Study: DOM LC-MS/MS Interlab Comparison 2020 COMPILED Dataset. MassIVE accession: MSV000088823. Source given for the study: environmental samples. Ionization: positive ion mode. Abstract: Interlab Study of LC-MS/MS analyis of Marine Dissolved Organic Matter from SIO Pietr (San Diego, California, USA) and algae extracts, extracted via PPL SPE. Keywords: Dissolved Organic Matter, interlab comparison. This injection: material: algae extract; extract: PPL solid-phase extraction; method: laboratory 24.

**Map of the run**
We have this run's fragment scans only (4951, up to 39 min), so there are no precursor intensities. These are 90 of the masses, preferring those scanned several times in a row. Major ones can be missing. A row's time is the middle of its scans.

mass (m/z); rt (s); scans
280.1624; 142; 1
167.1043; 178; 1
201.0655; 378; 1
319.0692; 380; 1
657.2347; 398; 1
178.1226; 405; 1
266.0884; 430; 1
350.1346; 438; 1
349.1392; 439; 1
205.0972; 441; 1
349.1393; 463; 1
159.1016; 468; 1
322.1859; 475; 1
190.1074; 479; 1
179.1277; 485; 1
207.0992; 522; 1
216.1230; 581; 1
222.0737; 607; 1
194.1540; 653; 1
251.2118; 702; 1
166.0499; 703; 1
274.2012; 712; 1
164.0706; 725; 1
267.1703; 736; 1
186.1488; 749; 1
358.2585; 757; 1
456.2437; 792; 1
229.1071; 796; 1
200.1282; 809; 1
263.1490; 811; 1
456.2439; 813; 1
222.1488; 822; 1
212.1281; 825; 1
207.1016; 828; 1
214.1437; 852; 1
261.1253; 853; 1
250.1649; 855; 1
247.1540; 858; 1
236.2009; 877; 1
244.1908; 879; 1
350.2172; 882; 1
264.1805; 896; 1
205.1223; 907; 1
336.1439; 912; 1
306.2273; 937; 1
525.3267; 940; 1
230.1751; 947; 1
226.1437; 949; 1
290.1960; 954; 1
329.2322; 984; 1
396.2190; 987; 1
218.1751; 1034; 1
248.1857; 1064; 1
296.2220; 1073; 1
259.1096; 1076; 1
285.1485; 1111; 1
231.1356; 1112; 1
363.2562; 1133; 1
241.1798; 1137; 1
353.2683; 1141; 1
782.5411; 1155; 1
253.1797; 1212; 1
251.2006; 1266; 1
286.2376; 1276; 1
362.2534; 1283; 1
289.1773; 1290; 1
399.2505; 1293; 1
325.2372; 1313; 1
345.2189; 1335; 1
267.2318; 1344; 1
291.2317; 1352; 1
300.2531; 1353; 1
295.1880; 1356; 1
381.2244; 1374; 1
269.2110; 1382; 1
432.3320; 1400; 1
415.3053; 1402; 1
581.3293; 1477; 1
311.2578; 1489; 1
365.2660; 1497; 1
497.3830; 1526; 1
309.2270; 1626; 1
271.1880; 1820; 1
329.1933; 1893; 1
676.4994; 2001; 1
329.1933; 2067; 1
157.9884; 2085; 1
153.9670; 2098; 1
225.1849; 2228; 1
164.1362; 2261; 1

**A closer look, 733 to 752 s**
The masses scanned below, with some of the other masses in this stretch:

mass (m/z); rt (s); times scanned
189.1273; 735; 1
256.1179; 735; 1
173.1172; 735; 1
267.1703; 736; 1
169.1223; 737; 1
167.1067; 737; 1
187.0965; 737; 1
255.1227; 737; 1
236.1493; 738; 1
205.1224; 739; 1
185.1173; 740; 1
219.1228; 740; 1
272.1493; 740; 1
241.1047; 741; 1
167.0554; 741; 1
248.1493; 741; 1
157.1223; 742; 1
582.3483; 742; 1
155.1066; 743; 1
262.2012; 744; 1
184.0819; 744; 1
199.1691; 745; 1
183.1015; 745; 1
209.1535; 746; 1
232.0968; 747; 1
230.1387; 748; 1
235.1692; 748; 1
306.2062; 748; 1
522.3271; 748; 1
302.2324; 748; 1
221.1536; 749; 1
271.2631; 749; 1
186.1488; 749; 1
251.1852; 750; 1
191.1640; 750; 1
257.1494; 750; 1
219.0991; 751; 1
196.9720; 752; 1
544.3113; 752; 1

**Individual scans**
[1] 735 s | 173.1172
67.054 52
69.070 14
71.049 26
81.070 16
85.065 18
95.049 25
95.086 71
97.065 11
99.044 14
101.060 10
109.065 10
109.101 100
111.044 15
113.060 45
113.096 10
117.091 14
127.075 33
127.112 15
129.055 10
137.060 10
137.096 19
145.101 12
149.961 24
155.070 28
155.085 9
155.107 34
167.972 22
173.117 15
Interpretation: The ion is C9H17O3+. (p = 1.00).
Assigned peaks:
  173.117 C9H17O3+ (precursor)
  155.107 C9H15O2+ loss of H2O
  137.096 C9H13O+ loss of 2 H2O
  129.055 C6H9O3+ loss of C3H8
  127.112 C8H15O+ loss of CH2O2
  127.075 C7H11O2+ loss of C2H6O
  117.091 C6H13O2+ loss of C3H4O
  113.096 C7H13O+ loss of C2H4O2
  113.060 C6H9O2+ loss of C3H8O
  111.044 C6H7O2+
  109.101 C8H13+ loss of CH2O2 + H2O
  109.065 C7H9O+
  101.060 C5H9O2+ loss of C4H8O
  99.044 C5H7O2+ loss of C4H10O
  97.065 C6H9O+ loss of C3H8O2
  95.086 C7H11+ loss of C2H6O3
  95.049 C6H7O+
  85.065 C5H9O+ loss of C4H8O2
  81.070 C6H9+ loss of C3H8O3
  71.049 C4H7O+
  69.070 C5H9+
  67.054 C5H7+

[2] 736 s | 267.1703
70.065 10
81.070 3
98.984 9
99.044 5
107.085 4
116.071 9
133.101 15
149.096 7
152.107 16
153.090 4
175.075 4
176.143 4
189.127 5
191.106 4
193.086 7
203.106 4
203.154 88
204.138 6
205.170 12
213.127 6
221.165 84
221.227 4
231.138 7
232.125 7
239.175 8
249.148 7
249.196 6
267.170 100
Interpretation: The ion is C14H23N2O3+. (p = 0.99).
Assigned peaks:
  267.170 C14H23N2O3+ (precursor)
  239.175 C13H23N2O2+ loss of CO
  221.165 C13H21N2O+ loss of CH2O2
  205.170 C13H21N2+ loss of CH2O3
  204.138 C13H18NO+ loss of CH5NO2
  203.154 C13H19N2+ loss of CH2O2 + H2O
  203.106 C13H15O2+
  193.086 C11H13O3+ loss of C3H10N2
  191.106 C12H15O2+ loss of C2H8N2O
  189.127 C13H17O+ loss of CH6N2O2
  176.143 C12H18N+ loss of C2H5NO3
  175.075 C11H11O2+
  153.090 C9H13O2+
  152.107 C9H14NO+
  149.096 C10H13O+
  133.101 C10H13+
  116.071 C5H10NO2+
  107.085 C8H11+
  99.044 C5H7O2+
  70.065 C4H8N+

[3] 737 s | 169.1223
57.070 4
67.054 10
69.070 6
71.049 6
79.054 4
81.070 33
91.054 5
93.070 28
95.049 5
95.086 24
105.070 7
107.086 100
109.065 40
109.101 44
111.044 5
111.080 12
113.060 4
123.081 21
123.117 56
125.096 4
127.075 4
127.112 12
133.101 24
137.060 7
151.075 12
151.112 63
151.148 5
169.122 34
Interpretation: The ion is C10H17O2+. (p = 1.00).
Assigned peaks:
  169.122 C10H17O2+ (precursor)
  151.112 C10H15O+ loss of H2O
  133.101 C10H13+ loss of 2 H2O
  127.112 C8H15O+ loss of C2H2O
  127.075 C7H11O2+ loss of C3H6
  125.096 C8H13O+ loss of C2H4O
  123.117 C9H15+ loss of CH2O2
  123.081 C8H11O+ loss of C2H6O
  113.060 C6H9O2+ loss of C4H8
  111.080 C7H11O+ loss of C3H6O
  111.044 C6H7O2+ loss of C4H10
  109.101 C8H13+ loss of C2H4O2
  109.065 C7H9O+ loss of C3H8O
  107.086 C8H11+ loss of C2H6O2
  105.070 C8H9+
  95.086 C7H11+ loss of C3H6O2
  95.049 C6H7O+ loss of C4H10O
  93.070 C7H9+ loss of C3H8O2
  91.054 C7H7+
  81.070 C6H9+ loss of C4H8O2
  79.054 C6H7+ loss of C4H10O2
  71.049 C4H7O+ loss of C6H10O
  69.070 C5H9+
  67.054 C5H7+
  57.070 C4H9+

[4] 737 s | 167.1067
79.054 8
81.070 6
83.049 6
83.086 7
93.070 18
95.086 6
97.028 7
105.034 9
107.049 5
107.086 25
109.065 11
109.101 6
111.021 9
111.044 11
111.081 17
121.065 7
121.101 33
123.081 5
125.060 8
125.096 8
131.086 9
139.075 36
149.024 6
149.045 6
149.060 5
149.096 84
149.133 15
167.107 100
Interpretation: The ion is C10H15O2+. (p = 1.00).
Assigned peaks:
  167.107 C10H15O2+ (precursor)
  149.096 C10H13O+ loss of H2O
  139.075 C8H11O2+ loss of C2H4
  131.086 C10H11+ loss of 2 H2O
  125.096 C8H13O+ loss of C2H2O
  125.060 C7H9O2+ loss of C3H6
  123.081 C8H11O+ loss of C2H4O
  121.065 C8H9O+ loss of C2H6O
  111.081 C7H11O+ loss of C3H4O
  111.044 C6H7O2+ loss of C4H8
  109.101 C8H13+ loss of C2H2O2
  109.065 C7H9O+ loss of C3H6O
  107.086 C8H11+ loss of C2H4O2
  107.049 C7H7O+ loss of C3H8O
  105.034 C7H5O+
  97.028 C5H5O2+ loss of C5H10
  95.086 C7H11+ loss of C3H4O2
  93.070 C7H9+ loss of C3H6O2
  83.086 C6H11+ loss of C4H4O2
  83.049 C5H7O+ loss of C5H8O
  81.070 C6H9+ loss of C4H6O2
  79.054 C6H7+ loss of C4H8O2

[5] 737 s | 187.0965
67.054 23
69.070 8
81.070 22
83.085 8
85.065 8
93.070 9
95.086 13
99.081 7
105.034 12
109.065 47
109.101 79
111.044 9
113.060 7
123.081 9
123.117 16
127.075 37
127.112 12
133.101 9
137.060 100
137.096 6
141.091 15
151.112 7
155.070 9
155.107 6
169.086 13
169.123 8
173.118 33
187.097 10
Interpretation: The ion is C9H15O4+. (p = 1.00).
Assigned peaks:
  187.097 C9H15O4+ (precursor)
  169.086 C9H13O3+ loss of H2O
  155.070 C8H11O3+ loss of CH4O
  141.091 C8H13O2+ loss of CH2O2
  137.060 C8H9O2+
  127.075 C7H11O2+ loss of C2H4O2
  123.081 C8H11O+ loss of CH2O2 + H2O
  113.060 C6H9O2+ loss of C3H6O2
  111.044 C6H7O2+ loss of C3H8O2
  109.101 C8H13+ loss of CH2O4
  109.065 C7H9O+ loss of C2H6O3
  105.034 C7H5O+
  99.081 C6H11O+ loss of C3H4O3
  95.086 C7H11+ loss of C2H4O4
  93.070 C7H9+ loss of C2H6O4
  85.065 C5H9O+
  83.085 C6H11+
  81.070 C6H9+
  69.070 C5H9+
  67.054 C5H7+

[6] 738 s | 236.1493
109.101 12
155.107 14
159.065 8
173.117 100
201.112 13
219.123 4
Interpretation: The ion is C10H22NO5+. (p = 1.00).
Assigned peaks:
  201.112 C10H17O4+ loss of H2O + NH3
  173.117 C9H17O3+ loss of CH5NO2
  159.065 C7H11O4+
  155.107 C9H15O2+
  109.101 C8H13+

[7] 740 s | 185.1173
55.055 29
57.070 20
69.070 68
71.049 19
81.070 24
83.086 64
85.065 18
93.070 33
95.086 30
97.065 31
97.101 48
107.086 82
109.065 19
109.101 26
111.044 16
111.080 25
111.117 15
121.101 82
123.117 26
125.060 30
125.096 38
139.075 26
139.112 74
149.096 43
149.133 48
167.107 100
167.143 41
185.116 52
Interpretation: Likely formula C10H16O3 ([M+H]+, ion C10H17O3+). (p = 0.91).
Assigned peaks:
  185.116 C10H17O3+ (precursor)
  167.107 C10H15O2+ loss of H2O
  149.096 C10H13O+ loss of 2 H2O
  139.112 C9H15O+ loss of CH2O2
  139.075 C8H11O2+ loss of C2H6O
  125.096 C8H13O+ loss of C2H4O2
  125.060 C7H9O2+ loss of C3H8O
  123.117 C9H15+ loss of CH2O3
  111.117 C8H15+ loss of C2H2O3
  111.080 C7H11O+ loss of C3H6O2
  111.044 C6H7O2+ loss of C4H10O
  109.101 C8H13+ loss of C2H4O3
  109.065 C7H9O+ loss of C3H8O2
  107.086 C8H11+ loss of C2H6O3
  97.101 C7H13+ loss of C3H4O3
  97.065 C6H9O+ loss of C4H8O2
  95.086 C7H11+ loss of C3H6O3
  93.070 C7H9+ loss of C3H8O3
  85.065 C5H9O+
  83.086 C6H11+
  81.070 C6H9+
  71.049 C4H7O+
  69.070 C5H9+
  57.070 C4H9+
  55.055 C4H7+

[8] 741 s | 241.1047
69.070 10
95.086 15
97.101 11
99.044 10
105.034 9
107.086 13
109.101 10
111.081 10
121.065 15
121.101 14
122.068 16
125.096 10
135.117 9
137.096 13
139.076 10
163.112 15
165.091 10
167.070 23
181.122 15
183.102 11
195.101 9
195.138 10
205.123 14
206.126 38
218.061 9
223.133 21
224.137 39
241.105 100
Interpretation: The ion is C10H18NaO5+. Another ion of the same compound would help confirm this.

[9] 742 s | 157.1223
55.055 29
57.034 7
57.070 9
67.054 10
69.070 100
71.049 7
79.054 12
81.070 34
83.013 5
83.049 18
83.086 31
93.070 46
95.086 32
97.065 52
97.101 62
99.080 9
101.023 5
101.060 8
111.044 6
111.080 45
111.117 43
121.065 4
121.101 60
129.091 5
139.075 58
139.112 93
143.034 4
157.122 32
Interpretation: Likely formula C9H16O2 ([M+H]+, ion C9H17O2+). (p = 0.94). Likely class: Lactones.
Assigned peaks:
  157.122 C9H17O2+ (precursor)
  139.112 C9H15O+ loss of H2O
  129.091 C7H13O2+ loss of C2H4
  111.117 C8H15+ loss of CH2O2
  111.080 C7H11O+ loss of C2H6O
  101.060 C5H9O2+ loss of C4H8
  99.080 C6H11O+ loss of C3H6O
  97.101 C7H13+ loss of C2H4O2
  97.065 C6H9O+ loss of C3H8O
  95.086 C7H11+ loss of C2H6O2
  93.070 C7H9+
  83.086 C6H11+ loss of C3H6O2
  83.049 C5H7O+ loss of C4H10O
  81.070 C6H9+ loss of C3H8O2
  79.054 C6H7+
  71.049 C4H7O+ loss of C5H10O
  69.070 C5H9+ loss of C4H8O2
  67.054 C5H7+ loss of C4H10O2
  57.070 C4H9+
  57.034 C3H5O+
  55.055 C4H7+
Possible structures for C9H16O2 [M+H]+ (probability):
  Hept-trans-2-en-1-yl acetate, CCCCC=CCOC(C)=O (0.03)
  hex-2-en-1-yl propanoate, CCCC=CCOC(=O)CC (0.03)
  Delta-nonalactone, CCCCC1CCCC(=O)O1 (0.03)
  Allyl hexanoate, C=CCOC(=O)CCCCC (0.03)
  not listed (0.88)

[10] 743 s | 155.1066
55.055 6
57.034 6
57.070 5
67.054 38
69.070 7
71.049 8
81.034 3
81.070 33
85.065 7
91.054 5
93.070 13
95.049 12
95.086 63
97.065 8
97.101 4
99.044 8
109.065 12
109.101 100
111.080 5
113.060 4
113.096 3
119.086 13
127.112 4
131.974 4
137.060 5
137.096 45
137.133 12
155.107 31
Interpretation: The ion is C9H15O2+. Possibly formed in the source. (p = 1.00).
Assigned peaks:
  155.107 C9H15O2+ (precursor)
  137.096 C9H13O+ loss of H2O
  119.086 C9H11+ loss of 2 H2O
  113.060 C6H9O2+ loss of C3H6
  111.080 C7H11O+ loss of C2H4O
  109.101 C8H13+ loss of CH2O2
  109.065 C7H9O+ loss of C2H6O
  99.044 C5H7O2+ loss of C4H8
  97.065 C6H9O+ loss of C3H6O
  95.086 C7H11+ loss of C2H4O2
  95.049 C6H7O+ loss of C3H8O
  93.070 C7H9+ loss of C2H6O2
  91.054 C7H7+
  85.065 C5H9O+ loss of C4H6O
  81.070 C6H9+ loss of C3H6O2
  71.049 C4H7O+ loss of C5H8O
  69.070 C5H9+ loss of C4H6O2
  67.054 C5H7+ loss of C4H8O2
  57.070 C4H9+ loss of C5H6O2
  57.034 C3H5O+ loss of C6H10O
  55.055 C4H7+

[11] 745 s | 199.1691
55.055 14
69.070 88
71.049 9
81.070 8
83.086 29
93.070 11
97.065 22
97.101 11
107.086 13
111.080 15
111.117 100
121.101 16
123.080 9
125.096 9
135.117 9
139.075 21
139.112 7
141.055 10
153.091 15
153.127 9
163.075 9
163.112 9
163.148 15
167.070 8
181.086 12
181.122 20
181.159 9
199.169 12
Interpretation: Likely formula C12H22O2 ([M+H]+, ion C12H23O2+). (p = 1.00).
Assigned peaks:
  199.169 C12H23O2+ (precursor)
  181.159 C12H21O+ loss of H2O
  163.148 C12H19+ loss of 2 H2O
  153.127 C10H17O+ loss of C2H6O
  139.112 C9H15O+ loss of C3H8O
  135.117 C10H15+
  125.096 C8H13O+ loss of C4H10O
  111.117 C8H15+ loss of C4H8O2
  111.080 C7H11O+ loss of C5H12O
  107.086 C8H11+
  97.101 C7H13+
  97.065 C6H9O+
  93.070 C7H9+
  83.086 C6H11+
  81.070 C6H9+
  71.049 C4H7O+
  69.070 C5H9+
  55.055 C4H7+

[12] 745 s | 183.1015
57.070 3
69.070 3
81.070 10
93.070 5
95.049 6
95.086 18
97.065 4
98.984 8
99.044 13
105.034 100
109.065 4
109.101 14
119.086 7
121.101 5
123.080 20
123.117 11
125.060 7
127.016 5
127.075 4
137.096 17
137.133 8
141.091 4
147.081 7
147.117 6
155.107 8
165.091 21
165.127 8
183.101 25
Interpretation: Likely formula C10H14O3 ([M+H]+, ion C10H15O3+). (p = 0.82).
Assigned peaks:
  183.101 C10H15O3+ (precursor)
  165.091 C10H13O2+ loss of H2O
  155.107 C9H15O2+ loss of CO
  147.081 C10H11O+ loss of 2 H2O
  137.096 C9H13O+ loss of CH2O2
  125.060 C7H9O2+ loss of C3H6O
  123.080 C8H11O+ loss of C2H4O2
  119.086 C9H11+ loss of CH2O2 + H2O
  109.101 C8H13+ loss of C2H2O3
  105.034 C7H5O+
  99.044 C5H7O2+ loss of C5H8O
  95.086 C7H11+ loss of C3H4O3
  95.049 C6H7O+ loss of C4H8O2
  93.070 C7H9+ loss of C3H6O3
  81.070 C6H9+

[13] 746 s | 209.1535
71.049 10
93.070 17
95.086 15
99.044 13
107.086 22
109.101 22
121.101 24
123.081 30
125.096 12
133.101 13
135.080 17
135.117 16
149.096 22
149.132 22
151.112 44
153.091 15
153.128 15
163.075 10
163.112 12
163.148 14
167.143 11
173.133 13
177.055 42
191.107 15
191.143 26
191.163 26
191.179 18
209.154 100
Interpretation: The ion is C13H21O2+. (p = 1.00).
Assigned peaks:
  209.154 C13H21O2+ (precursor)
  191.143 C13H19O+ loss of H2O
  173.133 C13H17+ loss of 2 H2O
  167.143 C11H19O+ loss of C2H2O
  163.148 C12H19+ loss of CH2O2
  163.112 C11H15O+ loss of C2H6O
  153.128 C10H17O+ loss of C3H4O
  153.091 C9H13O2+ loss of C4H8
  151.112 C10H15O+ loss of C3H6O
  149.132 C11H17+ loss of C2H4O2
  149.096 C10H13O+ loss of C3H8O
  135.117 C10H15+ loss of C3H6O2
  135.080 C9H11O+ loss of C4H10O
  133.101 C10H13+ loss of C3H8O2
  125.096 C8H13O+ loss of C5H8O
  123.081 C8H11O+ loss of C5H10O
  109.101 C8H13+
  107.086 C8H11+
  99.044 C5H7O2+
  95.086 C7H11+
  93.070 C7H9+
  71.049 C4H7O+

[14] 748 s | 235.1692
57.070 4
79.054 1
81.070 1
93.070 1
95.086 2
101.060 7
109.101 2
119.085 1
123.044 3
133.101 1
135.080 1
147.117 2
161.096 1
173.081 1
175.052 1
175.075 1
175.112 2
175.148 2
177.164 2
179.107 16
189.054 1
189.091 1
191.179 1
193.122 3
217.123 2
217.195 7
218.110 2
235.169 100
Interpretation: Likely formula C15H22O2 ([M+H]+, ion C15H23O2+). (p = 0.95).
Assigned peaks:
  235.169 C15H23O2+ (precursor)
  193.122 C12H17O2+ loss of C3H6
  191.179 C14H23+ loss of CO2
  179.107 C11H15O2+ loss of C4H8
  177.164 C13H21+ loss of C2H2O2
  175.148 C13H19+ loss of C2H4O2
  175.112 C12H15O+ loss of C3H8O
  161.096 C11H13O+ loss of C4H10O
  147.117 C11H15+ loss of C4H8O2
  135.080 C9H11O+
  133.101 C10H13+
  123.044 C7H7O2+
  119.085 C9H11+
  109.101 C8H13+
  101.060 C5H9O2+
  95.086 C7H11+
  93.070 C7H9+
  81.070 C6H9+
  79.054 C6H7+
  57.070 C4H9+

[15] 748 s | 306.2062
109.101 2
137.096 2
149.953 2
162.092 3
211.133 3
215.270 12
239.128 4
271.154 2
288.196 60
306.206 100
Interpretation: Likely formula C18H27NO3 ([M+H]+, ion C18H28NO3+). (p = 0.86).
Assigned peaks:
  306.206 C18H28NO3+ (precursor)
  288.196 C18H26NO2+ loss of H2O
  211.133 C12H19O3+ loss of C6H9N
  162.092 C10H12NO+
Possible structures for C18H27NO3 [M+H]+ (probability):
  COc1cc2c(cc1O)CCN1CC(CC(C)C)C(O)CC21 (0.05)
  CC(C)CC1CN2CCc3cc(O)c(CO)cc3C2CC1O (0.03)
  CC(C)CC1CN2CCc3cc(CO)c(O)cc3C2CC1O (0.03)
  not listed (0.89)

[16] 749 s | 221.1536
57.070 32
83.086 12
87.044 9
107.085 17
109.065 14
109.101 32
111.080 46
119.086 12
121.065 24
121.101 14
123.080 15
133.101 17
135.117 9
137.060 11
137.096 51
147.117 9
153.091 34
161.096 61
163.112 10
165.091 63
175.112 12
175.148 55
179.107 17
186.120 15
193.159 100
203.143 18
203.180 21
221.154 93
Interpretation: Likely formula C14H20O2 ([M+H]+, ion C14H21O2+). (p = 0.74).
Assigned peaks:
  221.154 C14H21O2+ (precursor)
  203.143 C14H19O+ loss of H2O
  193.159 C13H21O+ loss of CO
  179.107 C11H15O2+ loss of C3H6
  175.148 C13H19+ loss of CH2O2
  175.112 C12H15O+ loss of C2H6O
  165.091 C10H13O2+ loss of C4H8
  163.112 C11H15O+ loss of C3H6O
  161.096 C11H13O+ loss of C3H8O
  153.091 C9H13O2+ loss of C5H8
  147.117 C11H15+ loss of C3H6O2
  137.096 C9H13O+ loss of C5H8O
  137.060 C8H9O2+ loss of C6H12
  135.117 C10H15+ loss of C4H6O2
  133.101 C10H13+ loss of C4H8O2
  123.080 C8H11O+ loss of C6H10O
  121.065 C8H9O+
  119.086 C9H11+
  111.080 C7H11O+
  109.101 C8H13+
  109.065 C7H9O+
  107.085 C8H11+
  87.044 C4H7O2+
  83.086 C6H11+
  57.070 C4H9+
Possible structures for C14H20O2 [M+H]+ (probability):
  2,6-Di-tert-butyl-1,4-benzoquinone, CC(C)(C)C1=CC(=O)C=C(C(C)(C)C)C1=O (0.09)
  3,5-Di-tert-butyl-o-benzoquinone, CC(C)(C)C1=CC(=O)C(=O)C(C(C)(C)C)=C1 (0.04)
  CC(C)(C)C1=CC(=O)C(C(C)(C)C)=CC1=O (0.04)
  not listed (0.83)

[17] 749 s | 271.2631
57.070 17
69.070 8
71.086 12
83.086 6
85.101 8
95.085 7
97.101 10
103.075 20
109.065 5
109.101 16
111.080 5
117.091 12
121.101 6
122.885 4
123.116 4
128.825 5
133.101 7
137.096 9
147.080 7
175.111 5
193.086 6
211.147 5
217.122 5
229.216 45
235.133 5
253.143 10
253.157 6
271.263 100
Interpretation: Likely formula C17H34O2 ([M+H]+, ion C17H35O2+). (p = 0.94). Likely class: Fatty Acyls.
Assigned peaks:
  271.263 C17H35O2+ (precursor)
  229.216 C14H29O2+ loss of C3H6
  123.116 C9H15+
  117.091 C6H13O2+
  111.080 C7H11O+
  109.101 C8H13+
  103.075 C5H11O2+
  97.101 C7H13+
  95.085 C7H11+
  85.101 C6H13+
  83.086 C6H11+
  71.086 C5H11+
  69.070 C5H9+
  57.070 C4H9+

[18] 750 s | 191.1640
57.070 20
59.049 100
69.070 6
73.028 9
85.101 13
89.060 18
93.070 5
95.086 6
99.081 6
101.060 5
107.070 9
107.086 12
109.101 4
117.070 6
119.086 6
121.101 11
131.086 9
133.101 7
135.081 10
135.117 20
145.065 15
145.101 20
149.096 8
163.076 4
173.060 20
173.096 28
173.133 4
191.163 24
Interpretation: Likely formula C10H22O3 ([M+H]+, ion C10H23O3+). (p = 0.96). Likely class: Organooxygen compounds.
Assigned peaks:
  191.163 C10H23O3+ (precursor)
  109.101 C8H13+
  107.086 C8H11+
  107.070 C4H11O3+ loss of C6H12
  101.060 C5H9O2+
  99.081 C6H11O+
  95.086 C7H11+
  93.070 C7H9+
  89.060 C4H9O2+
  85.101 C6H13+
  73.028 C3H5O2+
  69.070 C5H9+
  59.049 C3H7O+
  57.070 C4H9+

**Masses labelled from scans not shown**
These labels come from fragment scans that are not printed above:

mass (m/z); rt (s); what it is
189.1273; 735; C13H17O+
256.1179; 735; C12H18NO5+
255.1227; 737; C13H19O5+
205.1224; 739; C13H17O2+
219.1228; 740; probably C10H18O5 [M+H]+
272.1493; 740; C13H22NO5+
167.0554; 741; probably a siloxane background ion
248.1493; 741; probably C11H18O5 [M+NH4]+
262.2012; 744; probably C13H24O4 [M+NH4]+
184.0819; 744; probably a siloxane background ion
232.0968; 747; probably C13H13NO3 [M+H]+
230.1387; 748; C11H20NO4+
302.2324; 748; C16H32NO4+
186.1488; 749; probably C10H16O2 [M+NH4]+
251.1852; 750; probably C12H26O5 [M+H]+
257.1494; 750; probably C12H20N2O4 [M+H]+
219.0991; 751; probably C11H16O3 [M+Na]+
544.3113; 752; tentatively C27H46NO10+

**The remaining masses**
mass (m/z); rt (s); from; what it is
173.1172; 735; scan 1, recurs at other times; C9H17O3+ (perhaps background, or a peak's tail)
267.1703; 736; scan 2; C14H23N2O3+
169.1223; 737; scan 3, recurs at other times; C10H17O2+ (perhaps background, or a peak's tail)
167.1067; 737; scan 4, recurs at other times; C10H15O2+ (perhaps background, or a peak's tail)
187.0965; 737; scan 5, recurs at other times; C9H15O4+ (perhaps background, or a peak's tail)
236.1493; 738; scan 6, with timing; probably [M+NH4]+ of the molecule that gives 219.1228 (C10H18O5)
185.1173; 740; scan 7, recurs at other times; probably C10H16O3 [M+H]+ (perhaps background, or a peak's tail)
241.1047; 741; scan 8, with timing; probably [M+Na]+ of the molecule that gives 219.1228 (C10H18O5)
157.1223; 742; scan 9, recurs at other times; probably C9H16O2 [M+H]+ (perhaps background, or a peak's tail)
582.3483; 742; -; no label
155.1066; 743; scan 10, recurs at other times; C9H15O2+ (perhaps background, or a peak's tail)
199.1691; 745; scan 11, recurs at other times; probably C12H22O2 [M+H]+ (perhaps background, or a peak's tail)
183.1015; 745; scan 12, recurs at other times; probably C10H14O3 [M+H]+ (perhaps background, or a peak's tail)
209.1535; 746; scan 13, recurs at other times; C13H21O2+ (perhaps background, or a peak's tail)
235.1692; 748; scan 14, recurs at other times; probably C15H22O2 [M+H]+ (perhaps background, or a peak's tail)
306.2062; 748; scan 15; probably C18H27NO3 [M+H]+
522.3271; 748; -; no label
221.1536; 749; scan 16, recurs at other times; probably C14H20O2 [M+H]+ (perhaps background, or a peak's tail)
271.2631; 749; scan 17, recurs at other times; probably C17H34O2 [M+H]+ (perhaps background, or a peak's tail)
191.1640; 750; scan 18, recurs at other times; probably C10H22O3 [M+H]+ (perhaps background, or a peak's tail)
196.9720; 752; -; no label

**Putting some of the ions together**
- At 740 s, 3 masses probably come from one molecule, C10H18O5: 219.1228 [M+H]+, 241.1047 [M+Na]+ and 236.1493 [M+NH4]+.